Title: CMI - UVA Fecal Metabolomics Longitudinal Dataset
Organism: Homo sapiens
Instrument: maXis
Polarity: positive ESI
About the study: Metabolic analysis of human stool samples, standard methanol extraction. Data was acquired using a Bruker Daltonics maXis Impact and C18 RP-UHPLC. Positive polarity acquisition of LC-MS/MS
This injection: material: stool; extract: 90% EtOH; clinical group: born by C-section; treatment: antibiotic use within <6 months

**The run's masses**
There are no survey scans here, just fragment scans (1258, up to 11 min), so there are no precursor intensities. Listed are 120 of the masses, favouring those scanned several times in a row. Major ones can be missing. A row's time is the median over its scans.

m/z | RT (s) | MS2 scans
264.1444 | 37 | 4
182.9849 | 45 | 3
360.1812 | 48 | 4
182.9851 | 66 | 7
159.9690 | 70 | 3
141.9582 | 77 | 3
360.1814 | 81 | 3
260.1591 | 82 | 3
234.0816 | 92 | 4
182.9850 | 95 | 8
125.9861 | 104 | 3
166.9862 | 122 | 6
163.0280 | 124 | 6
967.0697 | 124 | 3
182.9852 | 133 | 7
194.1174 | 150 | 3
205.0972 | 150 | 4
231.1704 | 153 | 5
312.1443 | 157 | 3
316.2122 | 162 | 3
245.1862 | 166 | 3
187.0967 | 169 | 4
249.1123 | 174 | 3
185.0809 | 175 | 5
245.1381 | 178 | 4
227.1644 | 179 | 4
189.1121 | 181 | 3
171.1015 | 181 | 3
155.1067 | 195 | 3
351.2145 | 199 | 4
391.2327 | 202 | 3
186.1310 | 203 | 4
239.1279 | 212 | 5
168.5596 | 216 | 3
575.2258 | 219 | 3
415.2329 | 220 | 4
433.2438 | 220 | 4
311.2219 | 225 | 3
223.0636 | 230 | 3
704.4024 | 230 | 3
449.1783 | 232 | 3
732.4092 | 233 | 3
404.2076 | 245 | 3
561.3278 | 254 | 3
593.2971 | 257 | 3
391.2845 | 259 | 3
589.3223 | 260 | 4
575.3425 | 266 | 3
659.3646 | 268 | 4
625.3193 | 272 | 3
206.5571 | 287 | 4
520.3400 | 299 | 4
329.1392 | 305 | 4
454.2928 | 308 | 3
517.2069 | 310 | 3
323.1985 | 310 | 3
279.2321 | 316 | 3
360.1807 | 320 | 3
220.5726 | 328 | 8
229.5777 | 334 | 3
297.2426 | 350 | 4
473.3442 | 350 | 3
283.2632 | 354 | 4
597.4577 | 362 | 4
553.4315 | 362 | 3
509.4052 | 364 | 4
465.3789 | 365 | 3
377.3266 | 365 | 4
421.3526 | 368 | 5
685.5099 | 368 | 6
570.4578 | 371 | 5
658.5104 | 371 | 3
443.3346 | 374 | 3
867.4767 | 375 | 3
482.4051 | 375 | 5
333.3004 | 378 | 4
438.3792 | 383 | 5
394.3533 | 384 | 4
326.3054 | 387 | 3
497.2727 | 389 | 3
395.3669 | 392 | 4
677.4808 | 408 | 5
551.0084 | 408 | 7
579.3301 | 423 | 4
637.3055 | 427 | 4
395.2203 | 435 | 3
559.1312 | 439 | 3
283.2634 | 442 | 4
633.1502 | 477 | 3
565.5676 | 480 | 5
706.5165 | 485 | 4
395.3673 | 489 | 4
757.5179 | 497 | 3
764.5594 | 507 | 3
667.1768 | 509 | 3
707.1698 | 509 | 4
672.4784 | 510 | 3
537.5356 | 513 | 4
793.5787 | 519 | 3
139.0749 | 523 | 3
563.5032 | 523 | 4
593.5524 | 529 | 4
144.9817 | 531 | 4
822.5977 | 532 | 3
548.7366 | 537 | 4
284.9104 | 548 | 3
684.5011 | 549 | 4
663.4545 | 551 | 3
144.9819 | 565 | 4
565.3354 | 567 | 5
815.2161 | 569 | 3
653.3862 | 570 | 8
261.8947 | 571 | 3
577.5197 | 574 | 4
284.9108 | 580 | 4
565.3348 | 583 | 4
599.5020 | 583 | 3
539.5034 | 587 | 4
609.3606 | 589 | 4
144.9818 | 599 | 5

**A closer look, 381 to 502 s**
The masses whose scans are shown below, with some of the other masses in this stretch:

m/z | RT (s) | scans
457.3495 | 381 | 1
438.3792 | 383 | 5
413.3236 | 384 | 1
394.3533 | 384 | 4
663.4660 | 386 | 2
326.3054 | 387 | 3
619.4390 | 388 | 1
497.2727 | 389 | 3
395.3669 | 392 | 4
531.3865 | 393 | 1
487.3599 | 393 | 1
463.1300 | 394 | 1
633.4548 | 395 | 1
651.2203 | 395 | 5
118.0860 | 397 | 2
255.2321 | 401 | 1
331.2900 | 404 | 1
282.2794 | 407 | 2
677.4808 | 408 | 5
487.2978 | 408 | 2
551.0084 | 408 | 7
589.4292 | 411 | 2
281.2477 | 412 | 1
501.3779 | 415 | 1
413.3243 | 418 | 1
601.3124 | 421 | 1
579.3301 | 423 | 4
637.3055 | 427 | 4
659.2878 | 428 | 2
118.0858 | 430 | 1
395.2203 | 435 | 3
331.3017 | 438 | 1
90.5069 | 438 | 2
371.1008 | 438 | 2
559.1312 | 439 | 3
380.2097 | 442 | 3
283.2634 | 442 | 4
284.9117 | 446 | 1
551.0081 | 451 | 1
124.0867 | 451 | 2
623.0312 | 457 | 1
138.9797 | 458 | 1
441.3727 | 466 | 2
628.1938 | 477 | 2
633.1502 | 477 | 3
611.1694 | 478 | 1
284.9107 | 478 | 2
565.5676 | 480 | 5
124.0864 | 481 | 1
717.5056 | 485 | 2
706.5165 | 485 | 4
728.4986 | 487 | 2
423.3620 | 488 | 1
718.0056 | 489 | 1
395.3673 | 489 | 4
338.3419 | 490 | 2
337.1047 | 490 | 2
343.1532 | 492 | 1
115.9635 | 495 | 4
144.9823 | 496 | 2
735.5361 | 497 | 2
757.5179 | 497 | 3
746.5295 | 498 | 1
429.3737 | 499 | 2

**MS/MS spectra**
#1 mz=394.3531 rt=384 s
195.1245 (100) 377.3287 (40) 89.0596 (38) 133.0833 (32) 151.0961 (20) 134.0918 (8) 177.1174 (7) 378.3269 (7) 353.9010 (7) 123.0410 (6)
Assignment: Best ion formula, uncertain: C21H48NO5+.

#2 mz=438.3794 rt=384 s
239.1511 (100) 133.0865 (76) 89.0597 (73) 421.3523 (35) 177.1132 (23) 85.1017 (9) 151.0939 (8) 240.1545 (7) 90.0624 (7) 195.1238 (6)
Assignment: Best ion formula, uncertain: C23H52NO6+. This scan alone may not settle the call.
Chance of each structure for C23H48O6 [M+NH4]+:
- 0.10 2-[2-[2-[2-(2-tridecoxyethoxy)ethoxy]ethoxy]ethoxy]ethanol, CCCCCCCCCCCCCOCCOCCOCCOCCOCCO
- 0.90 something else
Fragment ions:
- 421.3523: C23H49O6+
- 85.1017: C6H13+

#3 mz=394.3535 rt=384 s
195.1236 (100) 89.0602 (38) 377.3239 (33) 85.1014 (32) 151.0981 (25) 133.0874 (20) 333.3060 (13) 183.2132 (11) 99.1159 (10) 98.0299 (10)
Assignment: Ion formula C21H48NO5+; adduct and structure open. This scan alone may not settle the call.

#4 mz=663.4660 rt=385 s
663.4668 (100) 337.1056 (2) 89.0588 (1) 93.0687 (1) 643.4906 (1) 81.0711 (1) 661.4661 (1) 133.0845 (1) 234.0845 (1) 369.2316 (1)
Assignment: Best ion formula, uncertain: C33H68NaO11+. Another ion of the same compound would help confirm this.

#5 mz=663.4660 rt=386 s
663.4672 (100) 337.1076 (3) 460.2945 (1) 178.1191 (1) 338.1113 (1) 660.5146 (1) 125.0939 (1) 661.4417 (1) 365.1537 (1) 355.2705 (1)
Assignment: Best ion formula, uncertain: C33H68NaO11+. Another ion of the same compound would help confirm this.

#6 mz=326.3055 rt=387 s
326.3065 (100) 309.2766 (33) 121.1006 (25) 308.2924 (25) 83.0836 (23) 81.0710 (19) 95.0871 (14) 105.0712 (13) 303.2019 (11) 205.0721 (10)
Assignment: Small ions: 121.1006 C9H13+.

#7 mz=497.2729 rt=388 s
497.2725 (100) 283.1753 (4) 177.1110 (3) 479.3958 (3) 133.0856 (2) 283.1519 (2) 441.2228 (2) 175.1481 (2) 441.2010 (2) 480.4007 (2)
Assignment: Best ion formula, uncertain: C24H42NaO9+. Another ion of the same compound would help confirm this.

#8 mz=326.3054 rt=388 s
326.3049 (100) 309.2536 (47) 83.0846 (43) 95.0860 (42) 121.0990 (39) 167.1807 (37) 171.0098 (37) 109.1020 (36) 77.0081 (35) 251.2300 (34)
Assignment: Ion formula C20H40NO2+; adduct and structure open.

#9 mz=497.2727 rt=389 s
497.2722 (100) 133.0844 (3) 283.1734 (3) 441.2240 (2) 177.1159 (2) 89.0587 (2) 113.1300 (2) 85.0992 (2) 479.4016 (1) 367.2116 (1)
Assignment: Ion formula C24H42NaO9+; adduct and structure open. Another ion of the same compound would help confirm this.

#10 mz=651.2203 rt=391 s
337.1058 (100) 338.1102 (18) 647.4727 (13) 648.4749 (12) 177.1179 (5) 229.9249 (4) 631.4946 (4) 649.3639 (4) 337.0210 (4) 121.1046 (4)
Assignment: Ion formula C36H36NaO10+; adduct and structure open. This scan alone may not settle the call.
Fragment ions:
- 337.1058: C20H17O5+

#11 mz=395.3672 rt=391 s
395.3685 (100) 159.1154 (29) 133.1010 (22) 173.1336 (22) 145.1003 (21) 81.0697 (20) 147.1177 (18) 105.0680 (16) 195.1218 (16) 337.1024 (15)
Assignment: Best ion formula, uncertain: C29H47+.

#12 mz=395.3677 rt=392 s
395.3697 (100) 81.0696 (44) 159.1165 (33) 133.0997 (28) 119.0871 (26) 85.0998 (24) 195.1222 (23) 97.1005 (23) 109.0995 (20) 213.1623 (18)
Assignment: Small ions: 159.1165 C12H15+, 97.1005 C7H13+, 81.0696 C6H9+.

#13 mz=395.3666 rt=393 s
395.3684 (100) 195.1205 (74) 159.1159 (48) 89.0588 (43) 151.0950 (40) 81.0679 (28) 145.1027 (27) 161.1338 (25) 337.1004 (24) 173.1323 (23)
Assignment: Best ion formula, uncertain: C29H47+. This scan alone may not settle the call. Much of the strong signal is not assigned to this ion.

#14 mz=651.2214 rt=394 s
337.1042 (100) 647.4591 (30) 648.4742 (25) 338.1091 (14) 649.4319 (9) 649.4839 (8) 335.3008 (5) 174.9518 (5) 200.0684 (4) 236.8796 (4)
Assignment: Best ion formula, uncertain: C36H36NaO10+. This scan alone may not settle the call.
Fragment ions:
- 337.1042: C18H18NaO5+

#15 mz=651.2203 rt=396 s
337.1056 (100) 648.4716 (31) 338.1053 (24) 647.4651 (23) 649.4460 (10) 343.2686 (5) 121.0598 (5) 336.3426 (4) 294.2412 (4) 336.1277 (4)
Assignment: Ion formula C36H36NaO10+; adduct and structure open. This scan alone may not settle the call.
Fragment ions:
- 337.1056: C20H17O5+

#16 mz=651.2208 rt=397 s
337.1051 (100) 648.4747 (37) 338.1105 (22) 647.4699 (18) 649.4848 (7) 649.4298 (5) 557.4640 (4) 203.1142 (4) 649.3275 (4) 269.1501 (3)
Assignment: Ion formula C36H36NaO10+; adduct and structure open. This scan alone may not settle the call.
Fragment ions:
- 337.1051: C20H17O5+

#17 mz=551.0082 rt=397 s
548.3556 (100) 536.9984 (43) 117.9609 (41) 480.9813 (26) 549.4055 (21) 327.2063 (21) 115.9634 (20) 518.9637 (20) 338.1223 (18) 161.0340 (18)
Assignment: Unassigned.

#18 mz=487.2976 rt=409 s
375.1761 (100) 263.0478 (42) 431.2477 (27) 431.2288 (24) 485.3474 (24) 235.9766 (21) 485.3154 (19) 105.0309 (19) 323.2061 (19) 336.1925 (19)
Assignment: Best ion formula, uncertain: C29H44O4P+. Much of the strong signal is not assigned to this ion.

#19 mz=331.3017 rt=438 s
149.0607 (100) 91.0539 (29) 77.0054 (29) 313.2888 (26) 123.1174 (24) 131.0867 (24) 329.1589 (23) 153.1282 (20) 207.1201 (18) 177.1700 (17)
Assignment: Small ions: 91.0539 C7H7+. Commonly read as 91.0539 (benzyl or tropylium), though other structures fit.

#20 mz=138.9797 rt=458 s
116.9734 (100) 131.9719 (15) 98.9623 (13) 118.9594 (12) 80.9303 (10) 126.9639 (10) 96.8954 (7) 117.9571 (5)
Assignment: Likely inorganic or metal-containing ion.

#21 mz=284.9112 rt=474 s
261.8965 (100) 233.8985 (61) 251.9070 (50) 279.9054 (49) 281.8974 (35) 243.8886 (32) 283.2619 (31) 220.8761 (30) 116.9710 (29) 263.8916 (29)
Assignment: Likely inorganic or metal-containing ion.

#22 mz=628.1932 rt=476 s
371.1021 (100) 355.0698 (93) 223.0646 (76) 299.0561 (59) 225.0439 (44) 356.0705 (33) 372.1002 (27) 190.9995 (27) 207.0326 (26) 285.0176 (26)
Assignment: Likely siloxane background ion. This scan alone may not settle the call.

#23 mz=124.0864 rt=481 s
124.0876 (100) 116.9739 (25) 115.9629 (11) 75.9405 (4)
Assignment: Ion formula C6H10N3+; adduct and structure open. This scan alone may not settle the call.

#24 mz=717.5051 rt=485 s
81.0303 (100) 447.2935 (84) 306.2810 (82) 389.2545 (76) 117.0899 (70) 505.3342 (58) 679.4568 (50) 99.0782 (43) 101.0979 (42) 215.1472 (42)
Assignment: No annotation.

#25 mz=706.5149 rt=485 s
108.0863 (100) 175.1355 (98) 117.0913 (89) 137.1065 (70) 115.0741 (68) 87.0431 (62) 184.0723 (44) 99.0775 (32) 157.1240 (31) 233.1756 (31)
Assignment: Small ions: 137.1065 C8H13N2+.

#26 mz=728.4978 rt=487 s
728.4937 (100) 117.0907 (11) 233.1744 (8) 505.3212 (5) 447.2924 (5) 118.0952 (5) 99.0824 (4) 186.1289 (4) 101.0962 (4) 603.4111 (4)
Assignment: Small ions: 117.0907 C6H13O2+, 101.0962 C6H13O+.

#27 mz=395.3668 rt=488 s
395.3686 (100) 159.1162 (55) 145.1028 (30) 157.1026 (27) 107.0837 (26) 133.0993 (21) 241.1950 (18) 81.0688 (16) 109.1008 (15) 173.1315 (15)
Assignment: Small ions: 173.1315 C13H17+, 159.1162 C12H15+, 109.1008 C8H13+.

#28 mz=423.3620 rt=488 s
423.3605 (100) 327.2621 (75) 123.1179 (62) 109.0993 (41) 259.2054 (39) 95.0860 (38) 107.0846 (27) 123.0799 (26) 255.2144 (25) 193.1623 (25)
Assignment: Best ion formula, uncertain: C30H47O+. This scan alone may not settle the call. Much of the strong signal is not assigned to this ion.

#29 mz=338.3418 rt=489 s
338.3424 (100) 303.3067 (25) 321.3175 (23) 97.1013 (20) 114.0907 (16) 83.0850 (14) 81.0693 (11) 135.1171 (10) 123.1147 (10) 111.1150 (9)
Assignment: Ion formula C22H44NO+; adduct and structure open.

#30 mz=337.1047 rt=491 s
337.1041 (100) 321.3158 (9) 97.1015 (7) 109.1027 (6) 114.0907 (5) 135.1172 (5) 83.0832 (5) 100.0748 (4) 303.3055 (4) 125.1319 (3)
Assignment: Small ions: 125.1319 C9H17+, 114.0907 C6H12NO+.

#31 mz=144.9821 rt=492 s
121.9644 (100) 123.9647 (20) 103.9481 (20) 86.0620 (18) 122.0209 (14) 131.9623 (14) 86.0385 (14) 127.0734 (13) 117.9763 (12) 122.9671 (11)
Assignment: Likely inorganic or metal-containing ion.

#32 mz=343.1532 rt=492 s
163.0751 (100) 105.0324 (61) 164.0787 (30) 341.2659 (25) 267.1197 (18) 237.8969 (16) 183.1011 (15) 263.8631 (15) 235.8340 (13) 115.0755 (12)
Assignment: [M+H]+ of C20H22O5; a weak lead is Di(propylene glycol) dibenzoate, CC(COCC(C)OC(=O)c1ccccc1)OC(=O)c1ccccc1 or something close to it. Much of the strong signal is not assigned to this ion.

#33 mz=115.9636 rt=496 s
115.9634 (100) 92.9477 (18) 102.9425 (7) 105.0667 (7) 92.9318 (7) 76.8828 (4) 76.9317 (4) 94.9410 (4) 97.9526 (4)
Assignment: Likely inorganic or metal-containing ion.

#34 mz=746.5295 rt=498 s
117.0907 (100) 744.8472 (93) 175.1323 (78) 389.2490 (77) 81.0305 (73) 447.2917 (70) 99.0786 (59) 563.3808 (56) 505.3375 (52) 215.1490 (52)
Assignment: Small ions: 117.0907 C6H13O2+.

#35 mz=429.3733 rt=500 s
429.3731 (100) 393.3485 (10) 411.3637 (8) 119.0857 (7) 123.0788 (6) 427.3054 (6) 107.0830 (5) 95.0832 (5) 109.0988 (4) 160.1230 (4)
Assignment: Best ion formula, uncertain: C29H49O2+.

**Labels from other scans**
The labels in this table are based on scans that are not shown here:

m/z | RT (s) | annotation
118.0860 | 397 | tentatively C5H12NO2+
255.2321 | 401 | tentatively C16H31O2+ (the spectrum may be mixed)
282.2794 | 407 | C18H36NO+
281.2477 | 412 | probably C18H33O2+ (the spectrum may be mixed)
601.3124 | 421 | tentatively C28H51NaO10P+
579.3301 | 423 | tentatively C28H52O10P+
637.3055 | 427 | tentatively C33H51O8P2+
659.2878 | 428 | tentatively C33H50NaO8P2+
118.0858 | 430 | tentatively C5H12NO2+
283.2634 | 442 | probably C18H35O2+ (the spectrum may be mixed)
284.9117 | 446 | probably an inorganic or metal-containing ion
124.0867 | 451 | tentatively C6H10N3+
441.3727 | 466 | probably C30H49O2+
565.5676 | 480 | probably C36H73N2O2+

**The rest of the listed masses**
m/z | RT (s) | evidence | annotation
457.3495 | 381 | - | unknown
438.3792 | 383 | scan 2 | tentatively C23H52NO6+, in a PEG-type series, so probably a contaminant
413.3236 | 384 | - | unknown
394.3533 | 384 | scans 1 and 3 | tentatively C21H48NO5+, in a PEG-type series, so probably a contaminant
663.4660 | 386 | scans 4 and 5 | tentatively C33H68NaO11+
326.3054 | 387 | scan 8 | probably C20H40NO2+
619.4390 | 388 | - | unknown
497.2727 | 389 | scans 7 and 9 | tentatively C24H42NaO9+
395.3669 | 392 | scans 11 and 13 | tentatively C29H47+
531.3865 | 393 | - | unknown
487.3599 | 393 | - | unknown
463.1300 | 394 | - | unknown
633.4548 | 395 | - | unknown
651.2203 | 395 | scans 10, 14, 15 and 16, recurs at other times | probably C36H36NaO10+ (perhaps background, or a peak's tail)
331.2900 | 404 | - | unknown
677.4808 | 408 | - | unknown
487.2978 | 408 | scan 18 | tentatively C29H44O4P+ (the spectrum may be mixed)
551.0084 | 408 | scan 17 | unknown
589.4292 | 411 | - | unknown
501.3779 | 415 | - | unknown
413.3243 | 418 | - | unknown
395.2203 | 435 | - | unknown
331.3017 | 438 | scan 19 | unknown
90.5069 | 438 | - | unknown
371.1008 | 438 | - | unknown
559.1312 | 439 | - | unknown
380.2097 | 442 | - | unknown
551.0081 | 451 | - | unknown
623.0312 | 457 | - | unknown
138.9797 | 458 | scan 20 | probably an inorganic or metal-containing ion
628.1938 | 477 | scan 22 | probably a siloxane background ion
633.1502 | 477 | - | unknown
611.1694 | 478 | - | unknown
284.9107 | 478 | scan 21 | probably an inorganic or metal-containing ion
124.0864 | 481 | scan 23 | probably C6H10N3+
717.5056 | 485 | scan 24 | unknown
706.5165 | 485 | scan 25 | unknown
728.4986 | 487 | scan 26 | unknown
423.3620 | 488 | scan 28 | tentatively C30H47O+ (the spectrum may be mixed)
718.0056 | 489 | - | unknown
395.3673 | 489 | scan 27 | unknown
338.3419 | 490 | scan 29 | probably C22H44NO+
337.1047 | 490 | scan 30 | unknown
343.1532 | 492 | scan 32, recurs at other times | tentatively Di(propylene glycol) dibenzoate or an isomer, C20H22O5 [M+H]+ (the spectrum may be mixed), usually a lab contaminant (perhaps background, or a peak's tail)
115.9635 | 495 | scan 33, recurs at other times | probably an inorganic or metal-containing ion (perhaps background, or a peak's tail)
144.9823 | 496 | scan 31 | probably an inorganic or metal-containing ion
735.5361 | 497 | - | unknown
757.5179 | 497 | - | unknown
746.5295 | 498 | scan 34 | unknown
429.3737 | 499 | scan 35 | tentatively C29H49O2+